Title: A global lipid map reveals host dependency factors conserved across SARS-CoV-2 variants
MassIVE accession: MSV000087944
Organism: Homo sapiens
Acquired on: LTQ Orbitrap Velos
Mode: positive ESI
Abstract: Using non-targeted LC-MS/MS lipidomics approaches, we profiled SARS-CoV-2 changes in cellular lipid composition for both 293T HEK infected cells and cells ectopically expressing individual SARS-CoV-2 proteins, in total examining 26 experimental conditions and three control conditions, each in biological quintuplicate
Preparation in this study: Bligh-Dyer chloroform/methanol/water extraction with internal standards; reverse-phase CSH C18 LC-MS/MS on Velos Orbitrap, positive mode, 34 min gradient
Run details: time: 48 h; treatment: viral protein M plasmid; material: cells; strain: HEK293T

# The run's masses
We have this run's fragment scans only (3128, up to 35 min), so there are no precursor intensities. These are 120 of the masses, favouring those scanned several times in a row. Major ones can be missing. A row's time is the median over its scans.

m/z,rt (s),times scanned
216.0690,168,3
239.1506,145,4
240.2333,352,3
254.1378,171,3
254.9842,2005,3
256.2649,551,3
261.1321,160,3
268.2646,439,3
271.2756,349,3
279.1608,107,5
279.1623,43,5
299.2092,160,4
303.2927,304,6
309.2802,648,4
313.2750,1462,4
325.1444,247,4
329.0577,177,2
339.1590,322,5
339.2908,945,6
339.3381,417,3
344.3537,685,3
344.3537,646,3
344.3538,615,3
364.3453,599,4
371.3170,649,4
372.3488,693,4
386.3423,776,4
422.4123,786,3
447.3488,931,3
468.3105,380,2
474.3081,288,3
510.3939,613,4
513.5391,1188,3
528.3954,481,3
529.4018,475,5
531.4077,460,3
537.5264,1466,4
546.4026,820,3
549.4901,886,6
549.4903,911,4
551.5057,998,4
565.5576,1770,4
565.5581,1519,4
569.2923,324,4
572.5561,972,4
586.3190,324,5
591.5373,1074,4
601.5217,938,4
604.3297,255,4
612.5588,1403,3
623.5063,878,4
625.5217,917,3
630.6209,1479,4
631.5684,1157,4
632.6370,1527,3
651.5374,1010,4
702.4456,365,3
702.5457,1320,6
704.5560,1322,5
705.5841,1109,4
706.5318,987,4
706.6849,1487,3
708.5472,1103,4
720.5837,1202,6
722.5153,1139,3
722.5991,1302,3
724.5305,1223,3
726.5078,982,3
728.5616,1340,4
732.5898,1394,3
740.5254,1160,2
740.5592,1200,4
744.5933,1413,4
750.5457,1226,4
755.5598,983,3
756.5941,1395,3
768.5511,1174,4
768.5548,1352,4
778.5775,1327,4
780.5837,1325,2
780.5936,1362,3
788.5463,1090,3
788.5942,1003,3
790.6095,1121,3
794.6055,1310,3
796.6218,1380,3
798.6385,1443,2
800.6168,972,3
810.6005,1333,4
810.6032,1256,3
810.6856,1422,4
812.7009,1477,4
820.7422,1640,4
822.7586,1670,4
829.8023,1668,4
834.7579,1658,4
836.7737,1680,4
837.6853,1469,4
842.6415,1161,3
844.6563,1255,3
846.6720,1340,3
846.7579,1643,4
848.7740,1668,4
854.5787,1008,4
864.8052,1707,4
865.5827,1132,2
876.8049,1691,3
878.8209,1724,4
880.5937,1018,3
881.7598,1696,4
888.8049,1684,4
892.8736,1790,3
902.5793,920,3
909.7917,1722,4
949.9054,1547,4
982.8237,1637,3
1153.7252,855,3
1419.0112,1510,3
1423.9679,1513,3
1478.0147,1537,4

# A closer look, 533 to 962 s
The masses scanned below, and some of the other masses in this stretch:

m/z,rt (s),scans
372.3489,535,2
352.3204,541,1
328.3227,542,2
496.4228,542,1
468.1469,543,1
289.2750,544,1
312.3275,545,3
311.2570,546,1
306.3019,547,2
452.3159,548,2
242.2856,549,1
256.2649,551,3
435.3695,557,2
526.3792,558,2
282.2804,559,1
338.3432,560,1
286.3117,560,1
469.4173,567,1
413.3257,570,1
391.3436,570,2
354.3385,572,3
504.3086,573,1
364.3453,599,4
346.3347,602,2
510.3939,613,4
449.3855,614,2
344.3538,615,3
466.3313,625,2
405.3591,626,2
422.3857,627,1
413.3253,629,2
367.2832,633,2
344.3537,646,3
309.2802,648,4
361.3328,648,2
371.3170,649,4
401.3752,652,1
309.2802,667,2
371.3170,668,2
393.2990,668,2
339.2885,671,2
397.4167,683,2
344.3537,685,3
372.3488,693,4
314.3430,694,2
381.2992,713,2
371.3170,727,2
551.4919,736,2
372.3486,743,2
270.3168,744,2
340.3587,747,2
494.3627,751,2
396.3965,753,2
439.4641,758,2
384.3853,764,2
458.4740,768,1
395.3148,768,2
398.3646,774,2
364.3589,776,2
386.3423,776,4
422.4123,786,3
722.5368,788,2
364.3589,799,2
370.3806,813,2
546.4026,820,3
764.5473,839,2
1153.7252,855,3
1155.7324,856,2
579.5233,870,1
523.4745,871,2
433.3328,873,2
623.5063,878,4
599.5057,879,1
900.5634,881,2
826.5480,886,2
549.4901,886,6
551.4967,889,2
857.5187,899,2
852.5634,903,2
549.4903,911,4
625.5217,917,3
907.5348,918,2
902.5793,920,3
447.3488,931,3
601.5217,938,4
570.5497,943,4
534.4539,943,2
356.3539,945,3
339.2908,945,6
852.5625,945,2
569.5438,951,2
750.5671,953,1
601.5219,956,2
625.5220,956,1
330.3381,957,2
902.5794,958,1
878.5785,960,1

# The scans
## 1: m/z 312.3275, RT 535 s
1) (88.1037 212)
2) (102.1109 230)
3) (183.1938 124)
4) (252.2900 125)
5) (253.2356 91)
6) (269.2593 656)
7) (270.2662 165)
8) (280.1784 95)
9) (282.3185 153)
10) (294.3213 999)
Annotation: Best ion formula, uncertain: C20H42NO+. A better scan would help confirm this. Some main peaks are unassigned, so the spectrum may be mixed.

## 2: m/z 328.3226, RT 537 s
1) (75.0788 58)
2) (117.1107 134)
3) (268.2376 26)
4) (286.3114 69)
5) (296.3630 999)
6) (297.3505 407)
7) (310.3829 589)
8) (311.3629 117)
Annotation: The ion is C20H42NO2+. Some main peaks are unassigned, so the spectrum may be mixed.

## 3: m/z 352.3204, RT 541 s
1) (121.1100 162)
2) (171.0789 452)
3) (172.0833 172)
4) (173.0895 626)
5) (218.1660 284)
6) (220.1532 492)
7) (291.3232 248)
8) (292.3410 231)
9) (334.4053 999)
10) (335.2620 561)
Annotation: The ion is C20H43NNaO2+. Another ion of the same compound would help confirm this. Some main peaks are unassigned, so the spectrum may be mixed.

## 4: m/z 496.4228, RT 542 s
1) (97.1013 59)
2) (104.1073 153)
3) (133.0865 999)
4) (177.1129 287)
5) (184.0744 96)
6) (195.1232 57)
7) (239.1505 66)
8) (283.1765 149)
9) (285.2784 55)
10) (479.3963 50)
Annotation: [M+NH4]+ of C26H54O7; a weak lead is 3,6,9,12,15,18-Hexaoxadotriacontan-1-ol, CCCCCCCCCCCCCCOCCOCCOCCOCCOCCOCCO or something close to it. Likely class: Organooxygen compounds.
Possible structures for C26H54O7 [M+NH4]+ (probability): 0.41 3,6,9,12,15,18-Hexaoxadotriacontan-1-ol, CCCCCCCCCCCCCCOCCOCCOCCOCCOCCOCCO; 0.07 CCCCCCCCCCCCC(C)OCCOCCOCCOCCOCCOCCO (in silico); 0.52 other

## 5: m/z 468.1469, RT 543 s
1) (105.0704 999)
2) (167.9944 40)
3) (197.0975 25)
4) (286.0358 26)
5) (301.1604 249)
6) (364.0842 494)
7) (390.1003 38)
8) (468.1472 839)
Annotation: Best ion formula, uncertain: C29H26NOS2+.

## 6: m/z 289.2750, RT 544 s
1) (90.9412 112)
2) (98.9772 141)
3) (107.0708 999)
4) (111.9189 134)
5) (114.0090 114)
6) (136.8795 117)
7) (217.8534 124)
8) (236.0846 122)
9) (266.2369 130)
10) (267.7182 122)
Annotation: Best ion formula, uncertain: C17H37O3+. A better scan would help confirm this.

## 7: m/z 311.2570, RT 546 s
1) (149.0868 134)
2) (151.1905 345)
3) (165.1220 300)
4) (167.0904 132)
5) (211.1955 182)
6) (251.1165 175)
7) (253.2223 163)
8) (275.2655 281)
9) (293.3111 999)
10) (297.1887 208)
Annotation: Best ion formula, uncertain: C17H36NaO3+. Another ion of the same compound would help confirm this. Some main peaks are unassigned, so the spectrum may be mixed.

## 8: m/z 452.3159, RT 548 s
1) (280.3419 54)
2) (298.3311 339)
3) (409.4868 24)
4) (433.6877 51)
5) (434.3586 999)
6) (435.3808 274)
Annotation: The ion is C22H47NO6P+. A better scan would help confirm this. Some main peaks are unassigned, so the spectrum may be mixed.

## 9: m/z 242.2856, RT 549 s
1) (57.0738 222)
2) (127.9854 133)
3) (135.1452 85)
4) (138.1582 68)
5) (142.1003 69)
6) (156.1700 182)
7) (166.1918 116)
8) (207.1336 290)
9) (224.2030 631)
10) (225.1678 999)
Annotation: Best ion formula, uncertain: C16H36N+. Some main peaks are unassigned, so the spectrum may be mixed.

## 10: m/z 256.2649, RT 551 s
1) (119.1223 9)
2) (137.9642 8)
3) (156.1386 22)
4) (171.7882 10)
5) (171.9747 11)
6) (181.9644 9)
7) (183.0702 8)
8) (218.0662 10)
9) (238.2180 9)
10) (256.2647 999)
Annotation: Best ion formula, uncertain: C16H34NO+. A better scan would help confirm this.

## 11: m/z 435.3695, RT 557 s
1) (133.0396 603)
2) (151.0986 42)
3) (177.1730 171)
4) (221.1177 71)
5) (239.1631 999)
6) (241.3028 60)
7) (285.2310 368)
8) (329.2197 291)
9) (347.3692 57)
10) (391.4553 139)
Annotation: The ion is C24H51O6+. A better scan would help confirm this. Some main peaks are unassigned, so the spectrum may be mixed.

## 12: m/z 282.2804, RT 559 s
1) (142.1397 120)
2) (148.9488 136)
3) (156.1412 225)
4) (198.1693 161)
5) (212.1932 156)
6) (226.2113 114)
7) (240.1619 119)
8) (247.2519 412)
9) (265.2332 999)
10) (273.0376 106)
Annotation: Best ion formula, uncertain: C18H36NO+. Some main peaks are unassigned, so the spectrum may be mixed.

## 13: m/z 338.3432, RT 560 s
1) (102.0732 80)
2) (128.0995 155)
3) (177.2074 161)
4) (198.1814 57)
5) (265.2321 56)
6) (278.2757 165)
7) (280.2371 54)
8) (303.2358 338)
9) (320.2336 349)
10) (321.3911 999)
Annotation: Best ion formula, uncertain: C22H44NO+. A better scan would help confirm this. Some main peaks are unassigned, so the spectrum may be mixed.

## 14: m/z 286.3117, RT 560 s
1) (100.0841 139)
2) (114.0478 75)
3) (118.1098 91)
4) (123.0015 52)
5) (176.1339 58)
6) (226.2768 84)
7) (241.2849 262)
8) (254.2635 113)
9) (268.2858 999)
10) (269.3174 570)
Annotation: Best ion formula, uncertain: C18H40NO+. A better scan would help confirm this. Some main peaks are unassigned, so the spectrum may be mixed.

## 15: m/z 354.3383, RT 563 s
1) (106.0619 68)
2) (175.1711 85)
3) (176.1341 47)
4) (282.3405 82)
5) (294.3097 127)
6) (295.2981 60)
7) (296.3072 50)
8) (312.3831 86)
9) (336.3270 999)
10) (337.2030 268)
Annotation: Losses from the precursor: H2O to 336.3270. Best ion formula, uncertain: C22H44NO2+.

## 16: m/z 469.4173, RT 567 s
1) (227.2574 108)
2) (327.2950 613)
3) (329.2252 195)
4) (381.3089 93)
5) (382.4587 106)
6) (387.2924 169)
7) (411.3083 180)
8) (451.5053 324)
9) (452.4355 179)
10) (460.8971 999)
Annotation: The ion is C31H53N2O+. A better scan would help confirm this. Some main peaks are unassigned, so the spectrum may be mixed.

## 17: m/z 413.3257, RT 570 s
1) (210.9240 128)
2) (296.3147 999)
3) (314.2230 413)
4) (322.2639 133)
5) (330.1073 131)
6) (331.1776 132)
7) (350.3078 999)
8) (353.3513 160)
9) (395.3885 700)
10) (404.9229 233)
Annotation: The ion is C22H46NaO5+. Another ion of the same compound would help confirm this. Some main peaks are unassigned, so the spectrum may be mixed.

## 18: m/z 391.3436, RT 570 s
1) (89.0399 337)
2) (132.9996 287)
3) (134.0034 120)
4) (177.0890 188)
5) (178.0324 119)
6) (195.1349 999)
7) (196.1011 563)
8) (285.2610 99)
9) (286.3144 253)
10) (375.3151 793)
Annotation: The ion is C22H47O5+. A better scan would help confirm this. Some main peaks are unassigned, so the spectrum may be mixed.

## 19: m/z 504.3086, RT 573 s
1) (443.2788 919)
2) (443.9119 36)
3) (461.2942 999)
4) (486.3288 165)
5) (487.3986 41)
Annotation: Best ion formula, uncertain: C23H48NNaO7P+. A better scan would help confirm this.

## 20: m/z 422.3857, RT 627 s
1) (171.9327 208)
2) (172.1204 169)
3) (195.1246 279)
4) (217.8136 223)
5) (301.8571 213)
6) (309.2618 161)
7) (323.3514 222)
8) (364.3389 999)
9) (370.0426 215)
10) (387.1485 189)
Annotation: Best ion formula, uncertain: C23H52NO5+. A better scan would help confirm this.

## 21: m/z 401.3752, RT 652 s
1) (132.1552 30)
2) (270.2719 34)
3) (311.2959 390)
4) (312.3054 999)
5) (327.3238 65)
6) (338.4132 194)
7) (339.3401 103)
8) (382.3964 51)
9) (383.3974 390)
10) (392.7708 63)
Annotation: Best ion formula, uncertain: C23H49N2O3+.

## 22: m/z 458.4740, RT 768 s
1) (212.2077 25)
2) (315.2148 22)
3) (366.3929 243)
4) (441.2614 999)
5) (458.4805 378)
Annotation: Best ion formula, uncertain: C32H60N+. A better scan would help confirm this. Some main peaks are unassigned, so the spectrum may be mixed.

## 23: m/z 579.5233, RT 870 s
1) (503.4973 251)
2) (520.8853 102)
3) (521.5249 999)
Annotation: Likely inorganic or metal-containing ion.

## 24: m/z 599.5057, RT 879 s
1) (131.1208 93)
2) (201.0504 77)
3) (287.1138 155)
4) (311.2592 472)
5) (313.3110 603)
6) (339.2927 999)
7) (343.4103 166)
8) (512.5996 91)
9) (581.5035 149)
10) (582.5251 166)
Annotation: Best ion formula, uncertain: C39H67O4+.

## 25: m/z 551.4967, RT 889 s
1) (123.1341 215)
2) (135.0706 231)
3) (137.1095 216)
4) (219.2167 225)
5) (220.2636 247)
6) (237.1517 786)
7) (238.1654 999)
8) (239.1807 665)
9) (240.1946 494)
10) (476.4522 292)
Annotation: No annotation.

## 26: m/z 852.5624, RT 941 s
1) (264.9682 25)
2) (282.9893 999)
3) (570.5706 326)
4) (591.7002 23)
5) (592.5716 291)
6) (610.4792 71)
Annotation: Best ion formula, uncertain: C43H83NO13P+. A better scan would help confirm this.

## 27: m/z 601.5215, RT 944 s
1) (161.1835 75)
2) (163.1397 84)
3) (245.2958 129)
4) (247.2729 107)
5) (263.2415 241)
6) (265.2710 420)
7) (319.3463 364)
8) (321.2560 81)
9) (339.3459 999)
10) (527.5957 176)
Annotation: Best ion formula, uncertain: C39H69O4+. Some main peaks are unassigned, so the spectrum may be mixed.

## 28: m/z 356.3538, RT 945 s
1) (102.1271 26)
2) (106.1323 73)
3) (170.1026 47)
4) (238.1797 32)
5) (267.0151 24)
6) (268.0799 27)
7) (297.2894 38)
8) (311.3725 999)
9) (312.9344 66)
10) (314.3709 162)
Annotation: The ion is C22H46NO2+. Some main peaks are unassigned, so the spectrum may be mixed.

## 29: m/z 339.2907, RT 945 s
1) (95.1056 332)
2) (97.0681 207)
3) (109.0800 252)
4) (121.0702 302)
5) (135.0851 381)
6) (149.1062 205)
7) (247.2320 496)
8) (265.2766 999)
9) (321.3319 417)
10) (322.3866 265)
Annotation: The ion is C21H39O3+. A better scan would help confirm this. Some main peaks are unassigned, so the spectrum may be mixed.

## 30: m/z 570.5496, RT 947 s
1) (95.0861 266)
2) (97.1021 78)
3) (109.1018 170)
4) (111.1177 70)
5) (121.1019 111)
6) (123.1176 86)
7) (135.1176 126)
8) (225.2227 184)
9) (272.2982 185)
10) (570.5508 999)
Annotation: Low-mass fragments fit 135.1176 C10H15+, 123.1176 C9H15+, 121.1019 C9H13+, 109.1018 C8H13+, 95.0861 C7H11+.

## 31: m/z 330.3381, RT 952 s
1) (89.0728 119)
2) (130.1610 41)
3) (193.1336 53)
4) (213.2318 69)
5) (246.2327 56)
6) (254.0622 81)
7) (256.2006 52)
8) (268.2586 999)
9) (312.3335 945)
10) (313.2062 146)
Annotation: Best ion formula, uncertain: C20H44NO2+. Some main peaks are unassigned, so the spectrum may be mixed.

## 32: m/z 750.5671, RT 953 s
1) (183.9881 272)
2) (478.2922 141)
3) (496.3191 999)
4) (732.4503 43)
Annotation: C40H81NO9P+; most likely C40H80NO9P as [M+H]+. No structure assigned. Likely class: Glycerophospholipids. A better scan would help confirm this.

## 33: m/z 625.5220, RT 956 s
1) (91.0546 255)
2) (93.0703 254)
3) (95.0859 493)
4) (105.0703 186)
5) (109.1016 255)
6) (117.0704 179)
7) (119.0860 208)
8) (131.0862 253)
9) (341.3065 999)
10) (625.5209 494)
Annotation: Best ion formula, uncertain: C41H69O4+.

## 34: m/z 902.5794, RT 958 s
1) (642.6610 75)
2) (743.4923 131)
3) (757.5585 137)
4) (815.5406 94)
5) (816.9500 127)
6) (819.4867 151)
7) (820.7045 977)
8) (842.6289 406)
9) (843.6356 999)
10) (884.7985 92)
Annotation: Best ion formula, uncertain: C47H85NO13P+. A better scan would help confirm this. Some main peaks are unassigned, so the spectrum may be mixed.

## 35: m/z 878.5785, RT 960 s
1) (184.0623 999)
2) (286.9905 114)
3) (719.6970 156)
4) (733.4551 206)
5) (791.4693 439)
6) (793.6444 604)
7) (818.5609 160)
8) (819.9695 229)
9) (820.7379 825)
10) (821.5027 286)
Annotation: Best ion formula, uncertain: C45H85NO13P+.

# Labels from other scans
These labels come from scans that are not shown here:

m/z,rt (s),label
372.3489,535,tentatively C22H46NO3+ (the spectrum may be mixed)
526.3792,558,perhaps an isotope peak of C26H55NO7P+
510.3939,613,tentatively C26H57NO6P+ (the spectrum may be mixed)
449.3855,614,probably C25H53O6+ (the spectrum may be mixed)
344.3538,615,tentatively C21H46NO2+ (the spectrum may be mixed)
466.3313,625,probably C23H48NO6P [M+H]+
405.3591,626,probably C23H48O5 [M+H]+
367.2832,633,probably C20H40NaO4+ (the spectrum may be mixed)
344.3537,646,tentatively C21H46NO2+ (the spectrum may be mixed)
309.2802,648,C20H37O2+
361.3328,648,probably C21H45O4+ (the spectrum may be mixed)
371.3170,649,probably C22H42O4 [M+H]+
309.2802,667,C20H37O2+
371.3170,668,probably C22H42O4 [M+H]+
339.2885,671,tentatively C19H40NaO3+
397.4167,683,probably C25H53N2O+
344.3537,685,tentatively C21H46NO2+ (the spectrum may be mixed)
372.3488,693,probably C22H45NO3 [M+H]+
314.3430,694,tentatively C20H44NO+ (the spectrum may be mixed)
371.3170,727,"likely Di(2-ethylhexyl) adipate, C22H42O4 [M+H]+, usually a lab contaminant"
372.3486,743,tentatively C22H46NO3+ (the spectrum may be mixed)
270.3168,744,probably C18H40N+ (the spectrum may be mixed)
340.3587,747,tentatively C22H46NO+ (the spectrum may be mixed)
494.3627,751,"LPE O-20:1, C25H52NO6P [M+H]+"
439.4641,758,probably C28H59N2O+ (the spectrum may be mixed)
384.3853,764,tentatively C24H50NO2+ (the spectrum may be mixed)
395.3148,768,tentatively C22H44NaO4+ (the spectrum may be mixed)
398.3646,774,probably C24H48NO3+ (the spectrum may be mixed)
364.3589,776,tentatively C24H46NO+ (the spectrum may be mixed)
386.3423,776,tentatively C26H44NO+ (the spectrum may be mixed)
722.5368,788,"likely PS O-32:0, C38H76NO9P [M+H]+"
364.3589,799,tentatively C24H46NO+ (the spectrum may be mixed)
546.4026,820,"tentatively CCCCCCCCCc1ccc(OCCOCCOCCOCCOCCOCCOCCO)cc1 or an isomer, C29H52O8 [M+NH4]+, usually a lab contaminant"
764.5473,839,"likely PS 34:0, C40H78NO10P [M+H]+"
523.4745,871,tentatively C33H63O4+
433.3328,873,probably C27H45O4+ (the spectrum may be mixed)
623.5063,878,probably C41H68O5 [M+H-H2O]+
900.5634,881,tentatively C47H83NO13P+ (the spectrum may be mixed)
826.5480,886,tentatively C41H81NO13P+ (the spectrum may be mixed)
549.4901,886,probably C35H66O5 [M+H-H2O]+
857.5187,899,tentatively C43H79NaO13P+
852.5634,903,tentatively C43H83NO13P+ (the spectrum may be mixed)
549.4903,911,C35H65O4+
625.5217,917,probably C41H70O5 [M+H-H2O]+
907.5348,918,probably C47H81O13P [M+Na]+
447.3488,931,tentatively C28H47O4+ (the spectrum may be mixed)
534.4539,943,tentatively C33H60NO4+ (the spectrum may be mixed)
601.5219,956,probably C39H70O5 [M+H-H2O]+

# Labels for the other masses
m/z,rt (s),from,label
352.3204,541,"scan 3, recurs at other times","probably C20H43NNaO2+ (the spectrum may be mixed) (perhaps background, or a peak's tail)"
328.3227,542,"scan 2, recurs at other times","probably C20H42NO2+ (the spectrum may be mixed) (perhaps background, or a peak's tail)"
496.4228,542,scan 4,"tentatively 3,6,9,12,15,18-Hexaoxadotriacontan-1-ol or an isomer, C26H54O7 [M+NH4]+, usually a lab contaminant"
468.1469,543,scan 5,tentatively C29H26NOS2+
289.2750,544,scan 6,tentatively C17H37O3+
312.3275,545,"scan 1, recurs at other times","tentatively C20H42NO+ (the spectrum may be mixed) (perhaps background, or a peak's tail)"
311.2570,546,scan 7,tentatively C17H36NaO3+ (the spectrum may be mixed)
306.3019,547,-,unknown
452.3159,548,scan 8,probably C22H47NO6P+ (the spectrum may be mixed)
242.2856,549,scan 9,tentatively C16H36N+ (the spectrum may be mixed)
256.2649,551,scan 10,tentatively C16H34NO+
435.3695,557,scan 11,probably C24H51O6+ (the spectrum may be mixed)
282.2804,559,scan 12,tentatively C18H36NO+ (the spectrum may be mixed)
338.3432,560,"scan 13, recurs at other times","tentatively C22H44NO+ (the spectrum may be mixed) (perhaps background, or a peak's tail)"
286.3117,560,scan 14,tentatively C18H40NO+ (the spectrum may be mixed)
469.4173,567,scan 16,probably C31H53N2O+ (the spectrum may be mixed)
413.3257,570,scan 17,probably C22H46NaO5+ (the spectrum may be mixed)
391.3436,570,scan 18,probably C22H47O5+ (the spectrum may be mixed)
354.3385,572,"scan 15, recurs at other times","tentatively C22H44NO2+ (perhaps background, or a peak's tail)"
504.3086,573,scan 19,tentatively C23H48NNaO7P+
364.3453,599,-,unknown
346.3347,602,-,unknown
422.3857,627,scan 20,tentatively C23H52NO5+
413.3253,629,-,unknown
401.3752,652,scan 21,tentatively C23H49N2O3+
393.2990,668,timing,probably [M+Na]+ of the molecule that gives 371.3170 (C22H42O4)
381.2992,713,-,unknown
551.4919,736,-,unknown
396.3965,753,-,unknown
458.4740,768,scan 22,tentatively C32H60N+ (the spectrum may be mixed)
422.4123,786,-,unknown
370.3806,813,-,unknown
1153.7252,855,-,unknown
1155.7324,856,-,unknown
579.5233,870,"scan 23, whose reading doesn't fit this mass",unknown
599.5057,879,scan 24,tentatively C39H67O4+
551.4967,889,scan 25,unknown
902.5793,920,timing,probably [M+NH4]+ of the molecule that gives 907.5348 (C47H81O13P)
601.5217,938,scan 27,tentatively C39H69O4+ (the spectrum may be mixed)
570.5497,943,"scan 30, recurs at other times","unknown (perhaps background, or a peak's tail)"
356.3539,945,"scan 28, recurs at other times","probably C22H46NO2+ (the spectrum may be mixed) (perhaps background, or a peak's tail)"
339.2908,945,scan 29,probably C21H39O3+ (the spectrum may be mixed)
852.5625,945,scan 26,tentatively C43H83NO13P+
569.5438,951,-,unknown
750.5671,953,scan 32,probably C40H80NO9P [M+H]+
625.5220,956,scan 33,tentatively C41H69O4+
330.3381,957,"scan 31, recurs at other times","tentatively C20H44NO2+ (the spectrum may be mixed) (perhaps background, or a peak's tail)"
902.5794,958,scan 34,tentatively C47H85NO13P+ (the spectrum may be mixed)
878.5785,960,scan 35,tentatively C45H85NO13P+

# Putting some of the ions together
- At 668 s, 2 masses probably come from one molecule, C22H42O4: 371.3170 [M+H]+ and 393.2990 [M+Na]+.
- At 918 s, 2 masses probably come from one molecule, C47H81O13P: 907.5348 [M+Na]+ and 902.5793 [M+NH4]+.